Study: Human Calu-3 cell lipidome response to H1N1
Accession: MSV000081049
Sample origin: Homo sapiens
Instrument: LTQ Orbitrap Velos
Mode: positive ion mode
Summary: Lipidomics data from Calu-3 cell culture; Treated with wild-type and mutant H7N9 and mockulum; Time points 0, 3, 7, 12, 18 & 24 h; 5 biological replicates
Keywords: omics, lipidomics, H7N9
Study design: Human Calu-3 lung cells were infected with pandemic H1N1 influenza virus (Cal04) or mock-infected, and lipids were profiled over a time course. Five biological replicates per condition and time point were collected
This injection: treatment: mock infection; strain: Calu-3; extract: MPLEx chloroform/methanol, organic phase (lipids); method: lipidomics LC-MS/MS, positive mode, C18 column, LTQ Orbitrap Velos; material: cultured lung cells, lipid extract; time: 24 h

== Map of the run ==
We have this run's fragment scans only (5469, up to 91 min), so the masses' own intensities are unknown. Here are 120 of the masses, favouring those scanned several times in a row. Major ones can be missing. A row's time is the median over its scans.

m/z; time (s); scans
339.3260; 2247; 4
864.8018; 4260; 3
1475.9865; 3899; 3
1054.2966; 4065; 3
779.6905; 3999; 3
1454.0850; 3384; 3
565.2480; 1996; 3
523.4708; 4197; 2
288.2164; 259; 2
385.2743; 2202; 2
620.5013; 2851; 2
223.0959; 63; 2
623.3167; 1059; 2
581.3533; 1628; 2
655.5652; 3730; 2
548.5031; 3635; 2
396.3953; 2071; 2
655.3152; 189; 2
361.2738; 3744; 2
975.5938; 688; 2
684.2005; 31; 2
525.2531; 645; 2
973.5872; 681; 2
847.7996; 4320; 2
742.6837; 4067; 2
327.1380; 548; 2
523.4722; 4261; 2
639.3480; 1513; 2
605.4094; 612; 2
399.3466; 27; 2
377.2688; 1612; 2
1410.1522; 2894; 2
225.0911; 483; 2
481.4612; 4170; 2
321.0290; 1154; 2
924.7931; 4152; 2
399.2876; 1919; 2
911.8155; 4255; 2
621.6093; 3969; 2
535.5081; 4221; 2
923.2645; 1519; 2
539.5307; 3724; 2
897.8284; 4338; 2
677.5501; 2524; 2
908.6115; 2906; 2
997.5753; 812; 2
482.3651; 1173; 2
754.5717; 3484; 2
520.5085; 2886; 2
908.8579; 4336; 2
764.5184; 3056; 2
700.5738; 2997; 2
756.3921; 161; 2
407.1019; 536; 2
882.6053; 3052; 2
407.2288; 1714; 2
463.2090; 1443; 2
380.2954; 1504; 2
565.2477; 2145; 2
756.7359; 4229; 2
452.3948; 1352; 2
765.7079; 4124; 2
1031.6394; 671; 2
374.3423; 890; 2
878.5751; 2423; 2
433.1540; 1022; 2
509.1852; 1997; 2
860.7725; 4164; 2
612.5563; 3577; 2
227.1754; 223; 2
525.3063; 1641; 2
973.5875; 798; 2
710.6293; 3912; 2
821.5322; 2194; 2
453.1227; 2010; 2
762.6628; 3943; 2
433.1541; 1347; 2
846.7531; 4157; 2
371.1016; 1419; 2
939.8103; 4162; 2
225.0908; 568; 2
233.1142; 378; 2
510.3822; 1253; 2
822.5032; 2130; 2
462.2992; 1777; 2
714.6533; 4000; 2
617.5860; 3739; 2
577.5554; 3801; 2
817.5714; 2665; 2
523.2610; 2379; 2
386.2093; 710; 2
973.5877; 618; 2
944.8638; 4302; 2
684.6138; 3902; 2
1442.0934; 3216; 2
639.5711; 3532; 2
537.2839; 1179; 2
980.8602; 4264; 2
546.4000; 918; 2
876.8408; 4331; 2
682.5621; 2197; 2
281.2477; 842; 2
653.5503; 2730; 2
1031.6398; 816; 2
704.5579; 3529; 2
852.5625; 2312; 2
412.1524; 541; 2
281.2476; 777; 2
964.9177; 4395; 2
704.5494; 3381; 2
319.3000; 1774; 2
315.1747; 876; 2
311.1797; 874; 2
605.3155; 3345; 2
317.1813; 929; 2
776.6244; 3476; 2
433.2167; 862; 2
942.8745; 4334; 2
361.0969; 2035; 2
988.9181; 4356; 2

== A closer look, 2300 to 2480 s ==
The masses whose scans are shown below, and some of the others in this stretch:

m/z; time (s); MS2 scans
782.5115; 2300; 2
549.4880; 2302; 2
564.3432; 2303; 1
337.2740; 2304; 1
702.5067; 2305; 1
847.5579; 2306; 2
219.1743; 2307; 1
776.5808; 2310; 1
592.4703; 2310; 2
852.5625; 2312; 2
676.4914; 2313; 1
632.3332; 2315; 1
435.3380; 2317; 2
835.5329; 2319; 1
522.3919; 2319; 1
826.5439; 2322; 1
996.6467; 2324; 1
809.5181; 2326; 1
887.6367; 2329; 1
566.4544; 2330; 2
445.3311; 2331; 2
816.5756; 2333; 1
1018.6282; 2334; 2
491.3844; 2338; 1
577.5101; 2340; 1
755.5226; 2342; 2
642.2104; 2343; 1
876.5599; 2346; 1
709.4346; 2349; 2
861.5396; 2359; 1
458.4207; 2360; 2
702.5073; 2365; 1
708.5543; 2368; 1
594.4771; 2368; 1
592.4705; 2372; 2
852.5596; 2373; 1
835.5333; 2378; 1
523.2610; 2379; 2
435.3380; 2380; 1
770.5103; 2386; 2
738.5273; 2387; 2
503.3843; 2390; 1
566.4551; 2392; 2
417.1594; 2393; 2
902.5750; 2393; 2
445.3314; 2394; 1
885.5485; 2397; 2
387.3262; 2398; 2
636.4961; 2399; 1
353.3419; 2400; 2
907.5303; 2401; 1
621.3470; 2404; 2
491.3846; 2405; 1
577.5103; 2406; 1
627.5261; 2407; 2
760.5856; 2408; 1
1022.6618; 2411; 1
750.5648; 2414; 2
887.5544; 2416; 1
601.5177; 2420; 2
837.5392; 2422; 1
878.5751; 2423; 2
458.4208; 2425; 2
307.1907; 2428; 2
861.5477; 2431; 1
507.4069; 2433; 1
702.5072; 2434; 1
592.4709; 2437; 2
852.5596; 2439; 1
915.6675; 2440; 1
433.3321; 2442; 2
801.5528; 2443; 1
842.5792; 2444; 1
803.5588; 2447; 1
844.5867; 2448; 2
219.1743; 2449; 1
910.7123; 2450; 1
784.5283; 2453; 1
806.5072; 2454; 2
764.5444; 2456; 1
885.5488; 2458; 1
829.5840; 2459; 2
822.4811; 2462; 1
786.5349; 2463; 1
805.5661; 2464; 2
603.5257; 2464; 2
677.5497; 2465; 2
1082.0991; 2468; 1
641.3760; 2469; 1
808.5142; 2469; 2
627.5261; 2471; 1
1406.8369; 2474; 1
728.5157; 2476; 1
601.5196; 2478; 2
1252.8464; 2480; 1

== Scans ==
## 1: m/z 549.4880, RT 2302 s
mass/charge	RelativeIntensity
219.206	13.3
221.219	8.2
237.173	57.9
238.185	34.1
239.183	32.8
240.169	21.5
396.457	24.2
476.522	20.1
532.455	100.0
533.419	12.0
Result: Composition C35H65O4+; not identified further. A better scan would help confirm this.

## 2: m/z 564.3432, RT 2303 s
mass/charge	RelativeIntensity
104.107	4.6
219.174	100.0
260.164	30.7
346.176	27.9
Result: Candidate ion formulas, none certain: C33H46N3O5+, score 0.44.

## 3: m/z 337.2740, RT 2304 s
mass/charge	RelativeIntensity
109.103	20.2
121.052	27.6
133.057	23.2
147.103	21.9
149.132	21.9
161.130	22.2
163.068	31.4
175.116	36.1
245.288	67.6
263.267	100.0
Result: Ion formula probably C21H37O3+. Some main peaks are unassigned, so the spectrum may be mixed.

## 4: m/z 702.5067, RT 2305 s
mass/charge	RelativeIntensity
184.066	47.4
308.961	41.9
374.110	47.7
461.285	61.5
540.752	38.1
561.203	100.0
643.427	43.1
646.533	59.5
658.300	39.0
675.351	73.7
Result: Ion formula probably C38H73NO8P+. A better scan would help confirm this.

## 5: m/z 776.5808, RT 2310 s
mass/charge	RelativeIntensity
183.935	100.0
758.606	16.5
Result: Ion formula probably C42H83NO9P+. A better scan would help confirm this. Some main peaks are unassigned, so the spectrum may be mixed.

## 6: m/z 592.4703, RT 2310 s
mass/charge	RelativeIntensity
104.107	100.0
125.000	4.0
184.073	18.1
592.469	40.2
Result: Ion C32H67NO6P+, likely [M+H]+ of C32H66NO6P; structure open. (p = 0.98). Likely class: Glycerophospholipids.
Assigned peaks: 104.107 C5H14NO+; 125.000 C2H6O4P+; 184.073 C5H15NO4P+; 592.469 precursor

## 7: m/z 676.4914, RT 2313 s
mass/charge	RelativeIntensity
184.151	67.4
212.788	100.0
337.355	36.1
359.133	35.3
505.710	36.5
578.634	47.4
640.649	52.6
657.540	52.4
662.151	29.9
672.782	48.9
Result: Ion formula probably C36H71NO8P+.

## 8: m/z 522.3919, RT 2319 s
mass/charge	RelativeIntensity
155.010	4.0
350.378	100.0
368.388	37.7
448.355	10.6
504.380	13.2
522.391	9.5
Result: Tentatively the lipid LPE O-22:1 (C27H56NO6P, [M+H]+). (p = 0.91).
Assigned peaks: 155.010 C3H8O5P+; 350.378 C24H48N+; 368.388 C24H50NO+; 448.355 C24H51NO4P+ (C3H6O2 lost); 504.380 C27H55NO5P+ (H2O lost); 522.391 precursor

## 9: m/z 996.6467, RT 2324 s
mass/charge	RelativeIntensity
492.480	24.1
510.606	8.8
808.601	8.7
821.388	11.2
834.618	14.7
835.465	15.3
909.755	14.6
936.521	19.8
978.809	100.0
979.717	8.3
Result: Ion formula probably C50H94NO18+. Some main peaks are unassigned, so the spectrum may be mixed.

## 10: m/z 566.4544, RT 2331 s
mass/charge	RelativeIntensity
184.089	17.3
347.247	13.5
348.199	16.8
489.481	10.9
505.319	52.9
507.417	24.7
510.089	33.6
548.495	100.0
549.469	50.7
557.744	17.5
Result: Composition C30H65NO6P+; not identified further. A better scan would help confirm this.

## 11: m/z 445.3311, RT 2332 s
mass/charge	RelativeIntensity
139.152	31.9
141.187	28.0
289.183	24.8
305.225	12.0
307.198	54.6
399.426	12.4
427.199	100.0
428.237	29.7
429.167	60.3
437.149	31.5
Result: Ion formula probably C28H45O4+. A better scan would help confirm this. Some main peaks are unassigned, so the spectrum may be mixed.

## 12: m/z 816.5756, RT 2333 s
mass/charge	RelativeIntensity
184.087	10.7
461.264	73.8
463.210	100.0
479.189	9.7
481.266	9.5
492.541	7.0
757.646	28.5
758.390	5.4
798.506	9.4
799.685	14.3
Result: Ion formula probably C44H83NO10P+. (p = 0.50).
Assigned peaks: 184.087 C13H12O+•; 461.264 C23H42O7P+; 463.210 C21H36O9P+

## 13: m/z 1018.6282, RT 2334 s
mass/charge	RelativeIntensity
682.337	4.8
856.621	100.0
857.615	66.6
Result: Ion C50H93NNaO18+, likely [M+Na]+ of C50H93NO18; structure open. (p = 0.85). Likely class: Sphingolipids. A better scan would help confirm this.
Structure candidates for C50H93NO18 [M+Na]+, most likely first: 20% CCCCCCCCCCCCCC=CC(O)C(COC1OC(CO)C(OC2OC(CO)C(OC3OC(CO)C(O)C(O)C3O)C(O)C2O)C(O)C1O)NC(=O)CCCCCCCCCCCCC; 7% iGb3Cer d18:1/14:0, CCCCCCCCCCCCCC=CC(O)C(COC1OC(CO)C(OC2OC(CO)C(O)C(OC3OC(CO)C(O)C(O)C3O)C2O)C(O)C1O)NC(=O)CCCCCCCCCCCCC; 4% CCCCCCCCCCCCC=CC(O)C(COC1OC(CO)C(OC2OC(CO)C(OC3OC(CO)C(O)C(O)C3O)C(O)C2O)C(O)C1O)NC(=O)CCCCCCCCCCCCCC; 3% CCCCCCCCCCCC=CC(O)C(COC1OC(CO)C(OC2OC(CO)C(OC3OC(CO)C(O)C(O)C3O)C(O)C2O)C(O)C1O)NC(=O)CCCCCCCCCCCCCCC; 3% CCCCCCCCCCCCCCCC=CC(O)C(COC1OC(CO)C(OC2OC(CO)C(OC3OC(CO)C(O)C(O)C3O)C(O)C2O)C(O)C1O)NC(=O)CCCCCCCCCCC; 63% not listed

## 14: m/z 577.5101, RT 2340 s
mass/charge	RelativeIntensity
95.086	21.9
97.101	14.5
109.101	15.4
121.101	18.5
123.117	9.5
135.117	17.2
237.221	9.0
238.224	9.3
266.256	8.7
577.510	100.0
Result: Low-mass fragments fit 135.117 C10H15+, 123.117 C9H15+, 121.101 C9H13+, 109.101 C8H13+, 97.101 C7H13+, 95.086 C7H11+.

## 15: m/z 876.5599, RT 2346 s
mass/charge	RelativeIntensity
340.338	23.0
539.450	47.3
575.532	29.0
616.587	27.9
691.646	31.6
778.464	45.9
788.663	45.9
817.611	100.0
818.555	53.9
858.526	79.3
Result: Ion formula probably C45H83NO13P+.

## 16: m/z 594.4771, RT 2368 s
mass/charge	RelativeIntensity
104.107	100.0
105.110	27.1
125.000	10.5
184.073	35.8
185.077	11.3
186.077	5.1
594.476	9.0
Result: Likely the lipid LPC O-24:1 (C32H66NO6P, [M+H]+). What was isolated is the M+2 isotope of that ion. (p = 0.80)

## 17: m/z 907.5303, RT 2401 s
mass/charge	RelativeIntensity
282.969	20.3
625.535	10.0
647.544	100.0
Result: Ion C47H81NaO13P+, likely [M+Na]+ of C47H81O13P; structure open. (p = 0.88). Likely class: Glycerophospholipids. A better scan would help confirm this.
Assigned peaks: 647.544 C37H75O8+

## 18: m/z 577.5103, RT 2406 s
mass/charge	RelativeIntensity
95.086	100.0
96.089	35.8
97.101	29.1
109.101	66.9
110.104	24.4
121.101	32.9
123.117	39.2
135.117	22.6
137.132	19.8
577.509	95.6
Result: Low-mass fragments fit 137.132 C10H17+, 135.117 C10H15+, 123.117 C9H15+, 121.101 C9H13+, 109.101 C8H13+, 97.101 C7H13+, 95.086 C7H11+.

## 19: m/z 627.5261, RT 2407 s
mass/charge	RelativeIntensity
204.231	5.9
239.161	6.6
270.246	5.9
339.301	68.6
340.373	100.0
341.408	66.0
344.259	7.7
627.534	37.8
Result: Ion formula probably C41H69O4+. What was isolated is the M+2 isotope of that ion.

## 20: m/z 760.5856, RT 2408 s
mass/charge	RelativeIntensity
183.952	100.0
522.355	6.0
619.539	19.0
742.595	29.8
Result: Ion formula probably C42H83NO8P+. A better scan would help confirm this. Some main peaks are unassigned, so the spectrum may be mixed.

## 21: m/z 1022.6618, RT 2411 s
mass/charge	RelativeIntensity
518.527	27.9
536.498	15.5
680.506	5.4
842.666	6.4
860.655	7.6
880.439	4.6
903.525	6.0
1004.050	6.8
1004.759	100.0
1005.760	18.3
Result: Ion formula probably C52H96NO18+. A better scan would help confirm this. Some main peaks are unassigned, so the spectrum may be mixed.

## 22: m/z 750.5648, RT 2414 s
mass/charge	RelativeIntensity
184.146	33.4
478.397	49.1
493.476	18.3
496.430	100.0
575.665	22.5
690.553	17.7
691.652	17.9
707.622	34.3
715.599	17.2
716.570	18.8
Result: Ion formula probably C40H81NO9P+.

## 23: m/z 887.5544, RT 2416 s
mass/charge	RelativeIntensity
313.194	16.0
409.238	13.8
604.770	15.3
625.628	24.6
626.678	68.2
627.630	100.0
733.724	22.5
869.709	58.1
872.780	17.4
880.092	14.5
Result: Ion formula probably C47H82O13P+. What was isolated is the M+2 isotope of that ion.

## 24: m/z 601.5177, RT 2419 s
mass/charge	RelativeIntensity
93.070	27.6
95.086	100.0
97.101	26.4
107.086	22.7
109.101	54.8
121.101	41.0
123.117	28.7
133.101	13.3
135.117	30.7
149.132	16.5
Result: Ion C39H69O4+, likely [M+H-H2O]+ of C39H70O5; structure open. (p = 0.83).
Assigned peaks: 93.070 C7H9+; 95.086 C7H11+; 97.101 C7H13+; 107.086 C8H11+; 109.101 C8H13+; 121.101 C9H13+; 123.117 C9H15+; 133.101 C10H13+; 135.117 C10H15+; 149.132 C11H17+

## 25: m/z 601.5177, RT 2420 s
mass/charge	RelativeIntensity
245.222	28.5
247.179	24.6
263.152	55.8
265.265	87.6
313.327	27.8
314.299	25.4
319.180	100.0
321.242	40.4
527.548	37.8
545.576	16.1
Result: Ion formula probably C39H69O4+. A better scan would help confirm this.

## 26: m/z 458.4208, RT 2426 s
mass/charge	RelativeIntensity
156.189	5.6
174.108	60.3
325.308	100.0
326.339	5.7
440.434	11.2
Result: Composition C27H56NO4+; not identified further. A better scan would help confirm this.

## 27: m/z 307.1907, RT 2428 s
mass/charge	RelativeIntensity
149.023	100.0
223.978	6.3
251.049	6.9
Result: Ion C18H27O4+, likely [M+H]+ of C18H26O4; structure open. (p = 0.98). Likely class: Benzene and substituted derivatives.
Structure candidates for C18H26O4 [M+H]+, most likely first: 28% Dipentyl phthalate, CCCCCOC(=O)c1ccccc1C(=O)OCCCCC; 5% Decyl hydrogen phthalate, CCCCCCCCCCOC(=O)c1ccccc1C(=O)O; 4% Monoisodecyl phthalate, CC(C)CCCCCCCOC(=O)c1ccccc1C(=O)O; 3% 1-O-butyl 2-O-hexyl benzene-1,2-dicarboxylate, CCCCCCOC(=O)c1ccccc1C(=O)OCCCC; 60% not listed
Assigned peaks: 149.023 C8H5O3+

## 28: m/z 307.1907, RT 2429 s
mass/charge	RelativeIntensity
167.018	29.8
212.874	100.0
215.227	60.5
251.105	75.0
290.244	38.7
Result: Composition C18H27O4+; not identified further. A better scan would help confirm this.

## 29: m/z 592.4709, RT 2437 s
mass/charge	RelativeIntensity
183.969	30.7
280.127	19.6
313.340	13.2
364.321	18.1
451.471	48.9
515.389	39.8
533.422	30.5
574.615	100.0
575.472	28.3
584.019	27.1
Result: Composition C32H67NO6P+; not identified further. A better scan would help confirm this.

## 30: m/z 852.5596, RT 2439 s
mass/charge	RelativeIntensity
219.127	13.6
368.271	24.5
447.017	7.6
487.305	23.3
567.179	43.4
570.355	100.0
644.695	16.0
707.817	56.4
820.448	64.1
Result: Ion formula probably C43H83NO13P+.

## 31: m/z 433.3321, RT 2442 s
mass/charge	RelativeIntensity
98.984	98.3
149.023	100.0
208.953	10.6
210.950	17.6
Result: Ion formula probably C27H45O4+. Some main peaks are unassigned, so the spectrum may be mixed.

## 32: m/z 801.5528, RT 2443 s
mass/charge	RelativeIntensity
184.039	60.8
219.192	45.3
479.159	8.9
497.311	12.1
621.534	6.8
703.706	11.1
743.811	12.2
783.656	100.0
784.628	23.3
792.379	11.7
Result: Ion formula probably C48H73N4O6+. This ion alone may not settle the call. Some main peaks are unassigned, so the spectrum may be mixed.

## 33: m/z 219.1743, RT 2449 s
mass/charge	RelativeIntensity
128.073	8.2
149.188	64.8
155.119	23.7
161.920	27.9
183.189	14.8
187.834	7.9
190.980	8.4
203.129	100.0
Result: Composition C15H23O+; not identified further. A better scan would help confirm this. Some main peaks are unassigned, so the spectrum may be mixed.

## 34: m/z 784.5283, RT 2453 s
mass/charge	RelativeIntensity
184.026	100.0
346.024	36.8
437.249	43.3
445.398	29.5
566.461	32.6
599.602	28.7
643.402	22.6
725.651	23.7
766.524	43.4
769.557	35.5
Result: Ion formula probably C48H70N3O6+. This ion alone may not settle the call.

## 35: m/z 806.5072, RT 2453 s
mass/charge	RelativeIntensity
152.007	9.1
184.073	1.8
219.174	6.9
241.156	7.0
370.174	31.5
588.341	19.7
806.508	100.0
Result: [M+Na]+ of C48H69N3O6; a weak lead is CC(C)Cc1cc(Cn2c(=O)n(Cc3cc(CC(C)C)c(O)c(C(C)(C)C)c3)c(=O)n(Cc3cc(CC(C)C)c(O)c(C(C)(C)C)c3)c2=O)cc(C(C)(C)C)c1O or something close to it. (p = 0.51). Likely class: Benzene and substituted derivatives.
Assigned peaks: 152.007 C3H3N3NaO3+; 219.174 C15H23O+; 241.156 C15H22NaO+; 370.174 C18H25N3NaO4+; 806.508 precursor

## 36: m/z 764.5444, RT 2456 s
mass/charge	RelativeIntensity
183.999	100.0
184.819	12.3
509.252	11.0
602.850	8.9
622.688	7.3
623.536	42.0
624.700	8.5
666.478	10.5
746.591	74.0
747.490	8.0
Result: Ion formula probably C40H79NO10P+. A better scan would help confirm this.

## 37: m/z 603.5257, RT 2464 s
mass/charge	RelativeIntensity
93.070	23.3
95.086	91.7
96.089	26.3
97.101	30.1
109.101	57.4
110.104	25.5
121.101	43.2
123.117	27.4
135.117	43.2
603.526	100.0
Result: Low-mass fragments fit 135.117 C10H15+, 123.117 C9H15+, 121.101 C9H13+, 109.101 C8H13+, 97.101 C7H13+, 95.086 C7H11+, 93.070 C7H9+.

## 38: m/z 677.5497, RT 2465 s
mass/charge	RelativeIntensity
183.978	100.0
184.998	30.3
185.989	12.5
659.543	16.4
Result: Ion formula probably C37H76N2O6P+. What was isolated is the M+2 isotope of that ion.

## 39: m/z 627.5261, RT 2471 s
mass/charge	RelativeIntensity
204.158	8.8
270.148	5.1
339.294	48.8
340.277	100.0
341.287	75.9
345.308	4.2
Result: Ion formula probably C41H69O4+. What was isolated is the M+2 isotope of that ion.

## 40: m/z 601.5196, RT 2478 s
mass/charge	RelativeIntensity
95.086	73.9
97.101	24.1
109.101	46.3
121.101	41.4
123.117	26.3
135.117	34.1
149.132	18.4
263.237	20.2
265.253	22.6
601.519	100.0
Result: Ion C39H69O4+, likely [M+H-H2O]+ of C39H70O5; structure open. (p = 0.84).
Assigned peaks: 95.086 C7H11+; 97.101 C7H13+; 109.101 C8H13+; 121.101 C9H13+; 123.117 C9H15+; 135.117 C10H15+; 149.132 C11H17+; 263.237 C18H31O+; 265.253 C18H33O+; 601.519 precursor

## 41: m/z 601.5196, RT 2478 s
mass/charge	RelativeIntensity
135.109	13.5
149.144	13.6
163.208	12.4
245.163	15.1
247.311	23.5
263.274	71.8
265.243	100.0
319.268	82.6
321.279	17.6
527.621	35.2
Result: Ion formula probably C39H69O4+. A better scan would help confirm this.

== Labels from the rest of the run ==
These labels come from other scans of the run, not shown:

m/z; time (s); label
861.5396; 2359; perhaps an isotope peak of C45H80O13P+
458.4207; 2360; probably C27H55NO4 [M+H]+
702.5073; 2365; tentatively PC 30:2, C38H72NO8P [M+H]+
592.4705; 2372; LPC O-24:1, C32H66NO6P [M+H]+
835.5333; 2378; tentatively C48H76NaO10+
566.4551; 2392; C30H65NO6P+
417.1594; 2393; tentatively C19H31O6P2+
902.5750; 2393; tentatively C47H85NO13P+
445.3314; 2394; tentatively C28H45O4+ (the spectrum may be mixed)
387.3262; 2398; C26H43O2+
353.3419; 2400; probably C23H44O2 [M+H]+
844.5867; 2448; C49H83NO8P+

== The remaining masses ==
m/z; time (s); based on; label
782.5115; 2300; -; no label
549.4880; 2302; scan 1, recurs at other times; probably C35H65O4+ (perhaps background, or a peak's tail)
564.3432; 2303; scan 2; no label
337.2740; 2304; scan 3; tentatively C21H37O3+ (the spectrum may be mixed)
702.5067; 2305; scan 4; tentatively C38H73NO8P+
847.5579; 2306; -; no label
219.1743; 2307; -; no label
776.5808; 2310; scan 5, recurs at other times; tentatively C42H83NO9P+ (the spectrum may be mixed) (perhaps background, or a peak's tail)
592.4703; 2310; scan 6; probably C32H66NO6P [M+H]+
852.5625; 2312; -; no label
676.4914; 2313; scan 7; tentatively C36H71NO8P+
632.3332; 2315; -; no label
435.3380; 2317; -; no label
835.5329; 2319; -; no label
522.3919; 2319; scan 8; tentatively LPE O-22:1, C27H56NO6P [M+H]+
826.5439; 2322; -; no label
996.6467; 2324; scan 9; tentatively C50H94NO18+ (the spectrum may be mixed)
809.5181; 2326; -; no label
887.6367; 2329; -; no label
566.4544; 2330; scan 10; probably C30H65NO6P+
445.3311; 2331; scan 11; tentatively C28H45O4+ (the spectrum may be mixed)
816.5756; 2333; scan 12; tentatively C44H83NO10P+
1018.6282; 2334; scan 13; probably C50H93NO18 [M+Na]+
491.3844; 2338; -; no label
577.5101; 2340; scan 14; no label
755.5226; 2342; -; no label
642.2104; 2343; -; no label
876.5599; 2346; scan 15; tentatively C45H83NO13P+
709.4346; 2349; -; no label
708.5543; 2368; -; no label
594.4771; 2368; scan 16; perhaps an isotope peak of C32H67NO6P+
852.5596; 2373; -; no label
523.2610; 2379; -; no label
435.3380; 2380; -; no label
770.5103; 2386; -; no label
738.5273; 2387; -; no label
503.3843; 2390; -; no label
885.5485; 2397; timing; probably [M+H]+ of the molecule that gives 907.5303 (C47H81O13P)
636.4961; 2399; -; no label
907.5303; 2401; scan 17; probably C47H81O13P [M+Na]+
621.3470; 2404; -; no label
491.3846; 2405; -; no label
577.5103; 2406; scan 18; no label
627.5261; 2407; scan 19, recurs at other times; perhaps an isotope peak of C41H69O4+ (perhaps background, or a peak's tail)
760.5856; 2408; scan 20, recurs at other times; tentatively C42H83NO8P+ (the spectrum may be mixed) (perhaps background, or a peak's tail)
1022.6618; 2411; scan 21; tentatively C52H96NO18+ (the spectrum may be mixed)
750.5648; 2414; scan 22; tentatively C40H81NO9P+
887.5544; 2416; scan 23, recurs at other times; perhaps an isotope peak of C47H82O13P+ (perhaps background, or a peak's tail)
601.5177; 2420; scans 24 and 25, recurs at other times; probably C39H70O5 [M+H-H2O]+ (perhaps background, or a peak's tail)
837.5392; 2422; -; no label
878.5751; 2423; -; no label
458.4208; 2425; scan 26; probably C27H56NO4+
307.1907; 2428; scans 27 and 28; probably C18H26O4 [M+H]+
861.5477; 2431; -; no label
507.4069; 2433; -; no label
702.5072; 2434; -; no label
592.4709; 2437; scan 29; probably C32H67NO6P+
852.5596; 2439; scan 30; tentatively C43H83NO13P+
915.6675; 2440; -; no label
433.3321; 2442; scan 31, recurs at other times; tentatively C27H45O4+ (the spectrum may be mixed) (perhaps background, or a peak's tail)
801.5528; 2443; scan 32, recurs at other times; tentatively C48H73N4O6+ (the spectrum may be mixed) (perhaps background, or a peak's tail)
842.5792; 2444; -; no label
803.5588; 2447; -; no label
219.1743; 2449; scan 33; probably C15H23O+ (the spectrum may be mixed)
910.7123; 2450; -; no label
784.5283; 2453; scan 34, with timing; probably [M+H]+ of the molecule that gives 806.5072 (C48H69N3O6), usually a lab contaminant
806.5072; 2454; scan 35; tentatively CC(C)Cc1cc(Cn2c(=O)n(Cc3cc(CC(C)C)c(O)c(C(C)(C)C)c3)c(=O)n(Cc3cc(CC(C)C)c(O)c(C(C)(C)C)c3)c2=O)cc(C(C)(C)C)c1O or an isomer, C48H69N3O6 [M+Na]+, usually a lab contaminant
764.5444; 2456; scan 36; tentatively C40H79NO10P+
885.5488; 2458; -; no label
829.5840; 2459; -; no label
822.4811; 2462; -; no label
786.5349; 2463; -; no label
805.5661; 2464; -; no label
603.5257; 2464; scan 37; no label
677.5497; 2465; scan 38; perhaps an isotope peak of C37H76N2O6P+
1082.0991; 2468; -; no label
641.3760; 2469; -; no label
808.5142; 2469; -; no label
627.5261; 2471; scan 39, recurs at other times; perhaps an isotope peak of C41H69O4+ (perhaps background, or a peak's tail)
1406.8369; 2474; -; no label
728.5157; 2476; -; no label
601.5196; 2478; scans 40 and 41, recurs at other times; probably C39H70O5 [M+H-H2O]+ (perhaps background, or a peak's tail)
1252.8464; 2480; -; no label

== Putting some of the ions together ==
- At 2401 s, 2 masses probably come from one molecule, C47H81O13P: 907.5303 [M+Na]+ and 885.5485 [M+H]+.
- At 2454 s, 2 masses probably come from one molecule, tentatively CC(C)Cc1cc(Cn2c(=O)n(Cc3cc(CC(C)C)c(O)c(C(C)(C)C)c3)c(=O)n(Cc3cc(CC(C)C)c(O)c(C(C)(C)C)c3)c2=O)cc(C(C)(C)C)c1O or an isomer (C48H69N3O6), usually a lab contaminant: 806.5072 [M+Na]+ and 784.5283 [M+H]+.